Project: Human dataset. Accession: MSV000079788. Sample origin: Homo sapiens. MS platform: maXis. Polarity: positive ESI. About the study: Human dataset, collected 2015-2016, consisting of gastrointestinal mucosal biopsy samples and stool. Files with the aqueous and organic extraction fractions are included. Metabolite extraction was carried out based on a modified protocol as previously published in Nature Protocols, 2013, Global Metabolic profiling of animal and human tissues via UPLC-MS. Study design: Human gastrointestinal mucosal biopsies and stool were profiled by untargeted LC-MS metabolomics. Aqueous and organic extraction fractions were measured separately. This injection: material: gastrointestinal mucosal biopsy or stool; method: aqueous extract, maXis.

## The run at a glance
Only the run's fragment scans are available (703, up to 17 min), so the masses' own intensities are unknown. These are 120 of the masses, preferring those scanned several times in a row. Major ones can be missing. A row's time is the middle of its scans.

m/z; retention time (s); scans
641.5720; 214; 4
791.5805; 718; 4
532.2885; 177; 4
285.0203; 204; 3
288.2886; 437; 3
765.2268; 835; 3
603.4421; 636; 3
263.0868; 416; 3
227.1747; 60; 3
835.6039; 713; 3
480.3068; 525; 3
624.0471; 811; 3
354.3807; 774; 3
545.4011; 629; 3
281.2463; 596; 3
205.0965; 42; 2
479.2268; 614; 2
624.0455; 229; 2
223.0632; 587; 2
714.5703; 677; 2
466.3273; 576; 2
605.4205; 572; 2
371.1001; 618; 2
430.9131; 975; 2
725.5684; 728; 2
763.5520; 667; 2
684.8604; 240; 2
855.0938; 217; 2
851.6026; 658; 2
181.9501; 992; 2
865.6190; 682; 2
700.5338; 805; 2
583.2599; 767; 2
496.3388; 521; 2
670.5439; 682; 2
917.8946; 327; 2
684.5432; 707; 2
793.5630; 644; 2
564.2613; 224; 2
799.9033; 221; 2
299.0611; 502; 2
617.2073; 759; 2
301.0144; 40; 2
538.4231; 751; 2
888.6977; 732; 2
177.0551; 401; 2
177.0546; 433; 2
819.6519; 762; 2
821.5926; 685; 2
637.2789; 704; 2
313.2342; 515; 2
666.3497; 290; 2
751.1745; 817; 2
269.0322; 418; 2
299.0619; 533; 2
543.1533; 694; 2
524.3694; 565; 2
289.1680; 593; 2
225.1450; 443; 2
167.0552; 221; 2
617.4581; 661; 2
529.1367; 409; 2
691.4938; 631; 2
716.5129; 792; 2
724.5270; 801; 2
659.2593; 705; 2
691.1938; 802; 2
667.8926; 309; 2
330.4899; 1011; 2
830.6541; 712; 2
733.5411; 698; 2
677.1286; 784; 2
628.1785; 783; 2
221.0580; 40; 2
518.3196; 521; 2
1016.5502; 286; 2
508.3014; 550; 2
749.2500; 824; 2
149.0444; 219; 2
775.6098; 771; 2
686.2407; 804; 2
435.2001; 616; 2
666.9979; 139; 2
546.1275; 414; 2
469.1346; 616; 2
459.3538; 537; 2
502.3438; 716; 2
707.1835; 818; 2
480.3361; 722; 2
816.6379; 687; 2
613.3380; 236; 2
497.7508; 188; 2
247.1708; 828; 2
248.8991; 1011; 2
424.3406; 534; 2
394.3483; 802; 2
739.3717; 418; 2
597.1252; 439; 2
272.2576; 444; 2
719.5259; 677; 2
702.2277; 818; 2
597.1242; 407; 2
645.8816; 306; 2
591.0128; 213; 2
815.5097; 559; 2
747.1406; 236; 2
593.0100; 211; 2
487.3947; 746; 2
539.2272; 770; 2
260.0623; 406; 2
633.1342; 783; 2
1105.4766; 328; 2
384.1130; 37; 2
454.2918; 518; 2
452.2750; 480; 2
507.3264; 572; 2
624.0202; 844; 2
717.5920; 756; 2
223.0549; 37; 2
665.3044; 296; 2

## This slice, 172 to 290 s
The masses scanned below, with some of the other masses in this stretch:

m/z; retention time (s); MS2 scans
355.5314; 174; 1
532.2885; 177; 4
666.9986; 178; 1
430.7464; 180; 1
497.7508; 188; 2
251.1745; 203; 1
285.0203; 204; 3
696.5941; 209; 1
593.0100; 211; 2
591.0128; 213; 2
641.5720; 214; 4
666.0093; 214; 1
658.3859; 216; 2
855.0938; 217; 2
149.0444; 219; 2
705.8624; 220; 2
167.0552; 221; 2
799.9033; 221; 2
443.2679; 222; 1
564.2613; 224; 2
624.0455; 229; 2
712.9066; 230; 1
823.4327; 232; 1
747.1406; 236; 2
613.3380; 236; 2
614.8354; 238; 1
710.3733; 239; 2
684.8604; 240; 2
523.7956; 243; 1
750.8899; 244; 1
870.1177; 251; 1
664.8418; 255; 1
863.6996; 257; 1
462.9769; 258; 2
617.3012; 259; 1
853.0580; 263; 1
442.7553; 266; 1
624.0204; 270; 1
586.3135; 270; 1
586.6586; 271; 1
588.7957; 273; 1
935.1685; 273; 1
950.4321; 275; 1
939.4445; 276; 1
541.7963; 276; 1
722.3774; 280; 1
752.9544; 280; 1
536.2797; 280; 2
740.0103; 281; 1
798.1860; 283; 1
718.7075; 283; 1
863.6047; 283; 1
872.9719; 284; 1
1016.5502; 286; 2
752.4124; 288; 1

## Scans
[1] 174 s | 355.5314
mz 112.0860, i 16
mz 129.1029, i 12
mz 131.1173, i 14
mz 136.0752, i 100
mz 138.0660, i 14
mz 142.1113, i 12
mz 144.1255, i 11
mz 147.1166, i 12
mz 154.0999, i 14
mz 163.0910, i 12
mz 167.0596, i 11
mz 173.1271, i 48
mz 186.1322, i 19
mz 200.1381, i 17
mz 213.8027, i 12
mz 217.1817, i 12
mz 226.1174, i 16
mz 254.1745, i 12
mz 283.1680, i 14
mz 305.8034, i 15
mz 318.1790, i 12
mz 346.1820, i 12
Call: Small ions: 147.1166 C11H15+, 129.1029 C6H13N2O+. No formula scored well. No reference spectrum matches.

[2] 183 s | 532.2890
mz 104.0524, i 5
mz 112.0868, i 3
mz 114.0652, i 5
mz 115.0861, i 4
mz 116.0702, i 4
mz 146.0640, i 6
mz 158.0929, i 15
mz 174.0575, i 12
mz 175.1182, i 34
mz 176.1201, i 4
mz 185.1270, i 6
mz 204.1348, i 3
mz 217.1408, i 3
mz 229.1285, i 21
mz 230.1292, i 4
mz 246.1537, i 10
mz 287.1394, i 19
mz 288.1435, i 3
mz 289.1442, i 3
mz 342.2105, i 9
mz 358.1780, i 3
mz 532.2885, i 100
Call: Best ion formula, uncertain: C22H42N7O6S+. Estimated probability 0.66.
Peak assignments: m/z 104.0524 C4H10NS+; m/z 112.0868 C5H10N3+; m/z 114.0652 C4H8N3O+; m/z 115.0861 C5H11N2O+; m/z 116.0702 C5H10NO2+; m/z 146.0640 C6H12NOS+; m/z 158.0929 C6H12N3O2+; m/z 174.0575 C7H12NO2S+; m/z 175.1182 C6H15N4O2+; m/z 185.1270 C9H17N2O2+; m/z 204.1348 C8H18N3O3+; m/z 217.1408 C7H17N6O2+; m/z 229.1285 C9H17N4O3+; m/z 246.1537 C9H20N5O3+; m/z 532.2885 C22H42N7O6S+ (precursor)

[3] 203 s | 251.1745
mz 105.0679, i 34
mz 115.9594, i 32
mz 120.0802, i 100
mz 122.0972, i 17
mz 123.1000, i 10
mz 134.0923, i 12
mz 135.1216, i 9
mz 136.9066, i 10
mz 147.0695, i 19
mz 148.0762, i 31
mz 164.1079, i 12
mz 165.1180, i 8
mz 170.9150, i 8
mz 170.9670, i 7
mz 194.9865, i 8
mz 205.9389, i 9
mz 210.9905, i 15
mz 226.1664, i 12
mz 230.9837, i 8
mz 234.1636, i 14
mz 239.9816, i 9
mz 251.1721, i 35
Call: Ion C14H23N2O2+, likely [M+H]+ of C14H22N2O2; structure open. Estimated probability 0.83.
Peak assignments: m/z 120.0802 C8H10N+ (C6H13NO2 lost); m/z 122.0972 C8H12N+ (C6H11NO2 lost); m/z 148.0762 C9H10NO+ (C5H13NO lost); m/z 164.1079 C10H14NO+ (C4H9NO lost); m/z 251.1721 C14H23N2O2+ (precursor)
Candidates for C14H22N2O2 [M+H]+, with the chance of each: Lidocaine-N-Oxide, CC[N+]([O-])(CC)CC(=O)Nc1c(C)cccc1C 0.37; CC[N+]([O-])(CC)CC(=O)Nc1cccc(C)c1C (in silico) 0.03; something else 0.60

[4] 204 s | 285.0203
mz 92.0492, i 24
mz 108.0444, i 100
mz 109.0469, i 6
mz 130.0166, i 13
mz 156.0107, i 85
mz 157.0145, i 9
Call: [M+H]+ of C10H9ClN4O2S, probably Sulfachloropyridazine, Nc1ccc(S(=O)(=O)Nc2ccc(Cl)nn2)cc1. Estimated probability 0.78. Class: Benzene and substituted derivatives.
Peak assignments: m/z 92.0492 C6H6N+ from *c1ccc(N)cc1; m/z 108.0444 C6H6NO+ (C4H4ClN3OS lost); m/z 130.0166 C4H5ClN3+ from *Nc1ccc(Cl)nn1; m/z 156.0107 C6H6NO2S+ from *S(=O)(=O)c1ccc(N)cc1
Candidates for C10H9ClN4O2S [M+H]+, with the chance of each: Sulfachloropyridazine, Nc1ccc(S(=O)(=O)Nc2ccc(Cl)nn2)cc1 0.78; Sulfaclozine, Nc1ccc(S(=O)(=O)Nc2cncc(Cl)n2)cc1 0.04; something else 0.18

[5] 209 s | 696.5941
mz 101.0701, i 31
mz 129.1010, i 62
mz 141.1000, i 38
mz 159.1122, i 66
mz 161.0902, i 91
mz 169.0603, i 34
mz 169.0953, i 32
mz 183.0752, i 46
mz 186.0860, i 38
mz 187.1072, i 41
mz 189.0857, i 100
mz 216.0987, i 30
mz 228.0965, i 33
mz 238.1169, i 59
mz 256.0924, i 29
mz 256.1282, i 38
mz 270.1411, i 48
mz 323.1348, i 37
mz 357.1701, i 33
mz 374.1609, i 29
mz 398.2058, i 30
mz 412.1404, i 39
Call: Small ions: 161.0902 C6H13N2O3+, 101.0701 C4H9N2O+. No formula scored well. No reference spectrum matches.

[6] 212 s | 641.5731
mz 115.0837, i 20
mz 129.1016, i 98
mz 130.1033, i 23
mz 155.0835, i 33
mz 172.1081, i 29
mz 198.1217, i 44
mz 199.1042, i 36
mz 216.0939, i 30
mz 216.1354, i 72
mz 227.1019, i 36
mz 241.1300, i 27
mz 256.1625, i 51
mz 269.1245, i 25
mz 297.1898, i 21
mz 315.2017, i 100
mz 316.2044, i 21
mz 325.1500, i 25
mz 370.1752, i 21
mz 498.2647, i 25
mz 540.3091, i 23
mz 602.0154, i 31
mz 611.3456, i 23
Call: No formula scored well. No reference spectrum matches.

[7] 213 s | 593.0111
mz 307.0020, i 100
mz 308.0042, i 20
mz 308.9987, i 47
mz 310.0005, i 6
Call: Best ion formula, uncertain: C20H18Cl2N8NaO4S2+. What was isolated is the M+2 isotope of that ion.

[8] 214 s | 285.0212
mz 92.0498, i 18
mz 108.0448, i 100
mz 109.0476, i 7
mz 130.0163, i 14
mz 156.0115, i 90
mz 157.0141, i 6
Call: [M+H]+ of C10H9ClN4O2S, probably Sulfachloropyridazine, Nc1ccc(S(=O)(=O)Nc2ccc(Cl)nn2)cc1. Estimated probability 0.78. Class: Benzene and substituted derivatives.
Peak assignments: m/z 92.0498 C6H6N+ from *c1ccc(N)cc1; m/z 108.0448 C6H6NO+ (C4H4ClN3OS lost); m/z 130.0163 C4H5ClN3+ from *Nc1ccc(Cl)nn1; m/z 156.0115 C6H6NO2S+ from *S(=O)(=O)c1ccc(N)cc1
Candidates for C10H9ClN4O2S [M+H]+, with the chance of each: Sulfachloropyridazine, Nc1ccc(S(=O)(=O)Nc2ccc(Cl)nn2)cc1 0.78; Sulfaclozine, Nc1ccc(S(=O)(=O)Nc2cncc(Cl)n2)cc1 0.04; something else 0.18

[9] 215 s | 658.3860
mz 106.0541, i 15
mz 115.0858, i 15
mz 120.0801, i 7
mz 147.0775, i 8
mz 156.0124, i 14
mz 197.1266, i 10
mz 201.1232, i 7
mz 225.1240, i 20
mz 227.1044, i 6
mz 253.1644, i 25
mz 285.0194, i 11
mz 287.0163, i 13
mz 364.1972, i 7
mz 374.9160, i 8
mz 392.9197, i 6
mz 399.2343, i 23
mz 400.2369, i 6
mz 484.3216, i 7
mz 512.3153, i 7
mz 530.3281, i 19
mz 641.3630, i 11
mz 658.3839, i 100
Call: Losses from the precursor: NH3 to 641.3630. Small ions: 115.0858 C5H11N2O+. No formula scored well. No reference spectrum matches.

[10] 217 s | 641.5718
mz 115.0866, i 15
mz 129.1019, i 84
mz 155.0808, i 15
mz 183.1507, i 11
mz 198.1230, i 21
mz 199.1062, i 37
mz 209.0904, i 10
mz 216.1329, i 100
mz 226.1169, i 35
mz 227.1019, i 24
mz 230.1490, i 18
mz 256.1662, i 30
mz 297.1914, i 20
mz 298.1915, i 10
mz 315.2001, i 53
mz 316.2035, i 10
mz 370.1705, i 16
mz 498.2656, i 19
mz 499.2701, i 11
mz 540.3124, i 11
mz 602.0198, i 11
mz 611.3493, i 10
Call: Small ions: 115.0866 C5H11N2O+. No formula scored well. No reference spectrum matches.

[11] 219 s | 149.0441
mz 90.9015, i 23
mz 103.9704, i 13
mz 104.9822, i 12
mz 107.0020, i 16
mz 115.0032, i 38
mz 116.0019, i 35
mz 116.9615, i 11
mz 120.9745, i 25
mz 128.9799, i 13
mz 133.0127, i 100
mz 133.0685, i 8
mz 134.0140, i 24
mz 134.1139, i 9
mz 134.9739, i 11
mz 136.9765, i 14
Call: Composition C5H9O5+; not identified further. Much of the strong signal is not assigned to this ion.

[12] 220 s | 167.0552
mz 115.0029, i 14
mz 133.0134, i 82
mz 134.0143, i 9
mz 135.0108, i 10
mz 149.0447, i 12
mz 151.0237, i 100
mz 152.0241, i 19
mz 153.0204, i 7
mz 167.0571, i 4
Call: Best ion formula, uncertain: C5H11O6+. This scan alone may not settle the call. Estimated probability 0.79.
Peak assignments: m/z 115.0029 C4H3O4+; m/z 133.0134 C4H5O5+; m/z 149.0447 C5H9O5+ (H2O lost); m/z 151.0237 C4H7O6+ (CH4 lost)
Candidates for C5H10O6 [M+H]+, with the chance of each: Xylonic acid, O=C(O)C(O)C(O)C(O)CO 0.25; Xylan,Birch, OC1OC(O)C(O)C(O)C1O 0.03; something else 0.72

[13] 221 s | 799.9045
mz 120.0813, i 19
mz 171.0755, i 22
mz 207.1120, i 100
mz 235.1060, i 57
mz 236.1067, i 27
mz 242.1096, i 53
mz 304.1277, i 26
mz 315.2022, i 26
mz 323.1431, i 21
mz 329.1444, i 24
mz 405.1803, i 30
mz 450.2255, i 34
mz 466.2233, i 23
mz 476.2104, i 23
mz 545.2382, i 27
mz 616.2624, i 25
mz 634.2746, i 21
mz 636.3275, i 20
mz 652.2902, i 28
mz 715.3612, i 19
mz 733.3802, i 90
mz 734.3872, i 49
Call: Small ions: 120.0813 C8H10N+. No formula scored well. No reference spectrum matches.

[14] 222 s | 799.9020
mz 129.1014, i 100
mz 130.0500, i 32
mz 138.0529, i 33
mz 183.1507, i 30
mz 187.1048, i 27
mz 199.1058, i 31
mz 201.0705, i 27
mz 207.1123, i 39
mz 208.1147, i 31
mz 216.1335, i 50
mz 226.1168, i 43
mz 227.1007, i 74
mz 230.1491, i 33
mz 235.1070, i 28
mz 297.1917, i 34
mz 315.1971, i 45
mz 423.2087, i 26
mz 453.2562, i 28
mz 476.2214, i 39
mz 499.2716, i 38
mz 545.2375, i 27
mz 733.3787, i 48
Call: Small ions: 130.0500 C5H8NO3+. No formula scored well. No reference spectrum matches.

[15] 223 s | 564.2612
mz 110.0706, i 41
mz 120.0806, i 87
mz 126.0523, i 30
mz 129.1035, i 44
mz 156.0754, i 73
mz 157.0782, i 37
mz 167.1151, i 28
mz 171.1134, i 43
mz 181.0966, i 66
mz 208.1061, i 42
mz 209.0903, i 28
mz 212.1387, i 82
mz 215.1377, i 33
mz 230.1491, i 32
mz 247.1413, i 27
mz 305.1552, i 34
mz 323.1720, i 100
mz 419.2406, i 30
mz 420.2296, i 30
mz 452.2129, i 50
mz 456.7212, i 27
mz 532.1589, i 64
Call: Small ions: 120.0806 C8H10N+. No formula scored well. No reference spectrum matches.

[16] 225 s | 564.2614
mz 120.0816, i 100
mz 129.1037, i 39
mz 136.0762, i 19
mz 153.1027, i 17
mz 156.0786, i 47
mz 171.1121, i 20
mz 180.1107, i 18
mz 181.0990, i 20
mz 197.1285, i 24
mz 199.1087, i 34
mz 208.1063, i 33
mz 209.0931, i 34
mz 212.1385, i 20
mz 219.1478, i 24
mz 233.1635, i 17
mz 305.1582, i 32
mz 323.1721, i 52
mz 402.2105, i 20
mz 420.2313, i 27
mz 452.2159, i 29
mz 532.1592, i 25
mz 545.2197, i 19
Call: Losses from the precursor: C6H10O5 to 402.2105. Small ions: 153.1027 C8H13N2O+, 136.0762 C8H10NO+, 120.0816 C8H10N+. No formula scored well. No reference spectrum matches.

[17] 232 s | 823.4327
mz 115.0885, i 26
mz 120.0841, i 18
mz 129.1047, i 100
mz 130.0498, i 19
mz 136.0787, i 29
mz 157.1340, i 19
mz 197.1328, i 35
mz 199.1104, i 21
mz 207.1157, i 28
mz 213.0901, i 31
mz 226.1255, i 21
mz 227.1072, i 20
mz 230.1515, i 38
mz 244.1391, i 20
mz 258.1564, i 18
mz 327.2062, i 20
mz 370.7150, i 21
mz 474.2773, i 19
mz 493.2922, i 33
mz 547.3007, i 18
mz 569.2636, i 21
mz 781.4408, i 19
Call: Small ions: 157.1340 C8H17N2O+, 130.0498 C5H8NO3+. No formula scored well. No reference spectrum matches.

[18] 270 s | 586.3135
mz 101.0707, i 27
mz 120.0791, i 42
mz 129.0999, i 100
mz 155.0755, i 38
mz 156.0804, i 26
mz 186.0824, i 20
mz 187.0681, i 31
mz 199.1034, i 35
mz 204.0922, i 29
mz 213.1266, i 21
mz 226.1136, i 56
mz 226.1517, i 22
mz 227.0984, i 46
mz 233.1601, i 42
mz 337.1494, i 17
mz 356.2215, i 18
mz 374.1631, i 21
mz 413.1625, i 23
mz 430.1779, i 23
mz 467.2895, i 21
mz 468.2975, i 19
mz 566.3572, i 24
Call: Small ions: 156.0804 C11H10N+, 101.0707 C4H9N2O+. No formula scored well. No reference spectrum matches.

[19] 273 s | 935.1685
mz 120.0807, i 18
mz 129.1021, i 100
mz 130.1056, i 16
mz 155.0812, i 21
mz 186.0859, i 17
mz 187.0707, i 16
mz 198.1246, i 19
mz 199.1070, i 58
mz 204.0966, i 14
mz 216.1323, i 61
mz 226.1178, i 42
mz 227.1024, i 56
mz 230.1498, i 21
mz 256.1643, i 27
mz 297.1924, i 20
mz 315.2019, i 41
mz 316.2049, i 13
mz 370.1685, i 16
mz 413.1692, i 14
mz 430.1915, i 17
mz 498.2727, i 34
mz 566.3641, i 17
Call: Small ions: 120.0807 C8H10N+. No formula scored well. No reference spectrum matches.

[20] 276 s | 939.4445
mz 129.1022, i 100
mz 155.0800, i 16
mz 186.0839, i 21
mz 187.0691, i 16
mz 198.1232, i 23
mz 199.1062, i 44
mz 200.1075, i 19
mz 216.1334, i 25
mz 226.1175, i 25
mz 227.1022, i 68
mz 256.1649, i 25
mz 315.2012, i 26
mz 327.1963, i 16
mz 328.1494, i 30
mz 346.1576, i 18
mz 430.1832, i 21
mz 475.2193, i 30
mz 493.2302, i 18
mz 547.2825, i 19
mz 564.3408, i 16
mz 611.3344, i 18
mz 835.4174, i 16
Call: No formula scored well. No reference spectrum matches.

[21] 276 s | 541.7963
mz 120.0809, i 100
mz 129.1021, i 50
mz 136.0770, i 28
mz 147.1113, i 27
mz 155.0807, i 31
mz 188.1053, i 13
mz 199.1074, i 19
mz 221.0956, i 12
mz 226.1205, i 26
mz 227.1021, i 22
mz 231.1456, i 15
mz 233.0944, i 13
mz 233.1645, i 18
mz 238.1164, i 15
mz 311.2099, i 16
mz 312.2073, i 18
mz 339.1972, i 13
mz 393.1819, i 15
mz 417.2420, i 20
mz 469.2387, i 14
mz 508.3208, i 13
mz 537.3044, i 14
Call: Small ions: 147.1113 C6H15N2O2+, 120.0809 C8H10N+. No formula scored well. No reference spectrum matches.

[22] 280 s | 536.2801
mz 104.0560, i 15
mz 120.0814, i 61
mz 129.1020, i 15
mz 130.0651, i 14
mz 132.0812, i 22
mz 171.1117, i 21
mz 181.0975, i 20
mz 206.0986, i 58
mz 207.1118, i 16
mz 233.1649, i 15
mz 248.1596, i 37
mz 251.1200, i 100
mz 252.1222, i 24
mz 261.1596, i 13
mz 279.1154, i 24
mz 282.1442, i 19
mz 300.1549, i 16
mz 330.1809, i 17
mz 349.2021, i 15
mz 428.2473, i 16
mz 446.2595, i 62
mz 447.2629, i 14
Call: Small ions: 132.0812 C9H10N+, 130.0651 C9H8N+, 120.0814 C8H10N+. No formula scored well. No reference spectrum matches.

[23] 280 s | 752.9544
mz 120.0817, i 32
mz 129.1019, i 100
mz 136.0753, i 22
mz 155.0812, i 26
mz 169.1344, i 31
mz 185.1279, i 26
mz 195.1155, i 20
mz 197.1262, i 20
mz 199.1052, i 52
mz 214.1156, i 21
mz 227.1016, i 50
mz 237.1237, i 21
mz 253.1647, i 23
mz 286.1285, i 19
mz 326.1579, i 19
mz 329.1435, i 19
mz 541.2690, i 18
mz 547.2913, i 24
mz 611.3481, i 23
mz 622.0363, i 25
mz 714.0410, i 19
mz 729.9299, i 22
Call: Small ions: 169.1344 C9H17N2O+, 120.0817 C8H10N+. No formula scored well. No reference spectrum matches.

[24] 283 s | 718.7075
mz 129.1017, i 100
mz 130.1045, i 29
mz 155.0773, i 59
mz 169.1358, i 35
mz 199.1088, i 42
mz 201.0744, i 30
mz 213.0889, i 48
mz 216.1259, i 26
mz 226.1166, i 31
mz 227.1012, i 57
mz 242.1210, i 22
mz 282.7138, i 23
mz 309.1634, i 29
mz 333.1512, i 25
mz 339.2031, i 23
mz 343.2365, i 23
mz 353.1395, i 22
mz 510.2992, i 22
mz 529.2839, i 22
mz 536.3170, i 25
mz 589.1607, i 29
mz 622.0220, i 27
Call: No formula scored well. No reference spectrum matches.

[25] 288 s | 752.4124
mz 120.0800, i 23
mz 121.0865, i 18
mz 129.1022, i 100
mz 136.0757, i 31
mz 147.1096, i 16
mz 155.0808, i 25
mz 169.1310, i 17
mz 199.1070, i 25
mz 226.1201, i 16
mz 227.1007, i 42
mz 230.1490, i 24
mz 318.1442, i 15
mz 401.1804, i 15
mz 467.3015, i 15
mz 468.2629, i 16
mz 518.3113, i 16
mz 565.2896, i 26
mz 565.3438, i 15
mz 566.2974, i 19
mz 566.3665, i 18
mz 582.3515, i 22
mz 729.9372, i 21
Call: No formula scored well. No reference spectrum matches.

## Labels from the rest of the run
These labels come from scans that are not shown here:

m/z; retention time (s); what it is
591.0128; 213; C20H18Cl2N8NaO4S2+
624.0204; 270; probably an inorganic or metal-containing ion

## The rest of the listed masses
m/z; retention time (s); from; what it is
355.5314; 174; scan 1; unknown
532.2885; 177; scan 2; tentatively C22H42N7O6S+
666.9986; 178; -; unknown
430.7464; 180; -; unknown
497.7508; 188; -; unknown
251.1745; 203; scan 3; probably C14H22N2O2 [M+H]+
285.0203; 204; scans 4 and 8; likely Sulfachloropyridazine, C10H9ClN4O2S [M+H]+, often an added standard
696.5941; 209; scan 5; unknown
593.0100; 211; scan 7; perhaps an isotope peak of C20H18Cl2N8NaO4S2+
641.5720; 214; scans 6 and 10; unknown
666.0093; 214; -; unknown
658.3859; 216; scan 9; unknown
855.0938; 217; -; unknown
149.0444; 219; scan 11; probably C5H9O5+ (the spectrum may be mixed)
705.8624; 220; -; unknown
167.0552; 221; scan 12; tentatively C5H11O6+
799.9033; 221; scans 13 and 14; unknown
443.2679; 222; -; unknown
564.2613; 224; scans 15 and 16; unknown
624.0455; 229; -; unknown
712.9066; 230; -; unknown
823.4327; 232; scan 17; unknown
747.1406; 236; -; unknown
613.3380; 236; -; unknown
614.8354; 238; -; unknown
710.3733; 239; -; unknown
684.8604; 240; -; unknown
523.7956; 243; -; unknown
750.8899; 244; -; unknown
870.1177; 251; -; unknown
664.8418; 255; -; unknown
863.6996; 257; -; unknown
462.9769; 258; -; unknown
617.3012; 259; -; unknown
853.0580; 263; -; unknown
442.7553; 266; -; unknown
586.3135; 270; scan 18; unknown
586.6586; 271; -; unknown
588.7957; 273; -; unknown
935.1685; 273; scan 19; unknown
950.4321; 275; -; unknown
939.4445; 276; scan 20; unknown
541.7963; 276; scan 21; unknown
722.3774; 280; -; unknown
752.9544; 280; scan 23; unknown
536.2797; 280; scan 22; unknown
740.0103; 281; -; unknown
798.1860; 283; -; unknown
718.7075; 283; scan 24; unknown
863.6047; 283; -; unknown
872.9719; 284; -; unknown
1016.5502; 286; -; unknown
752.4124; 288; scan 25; unknown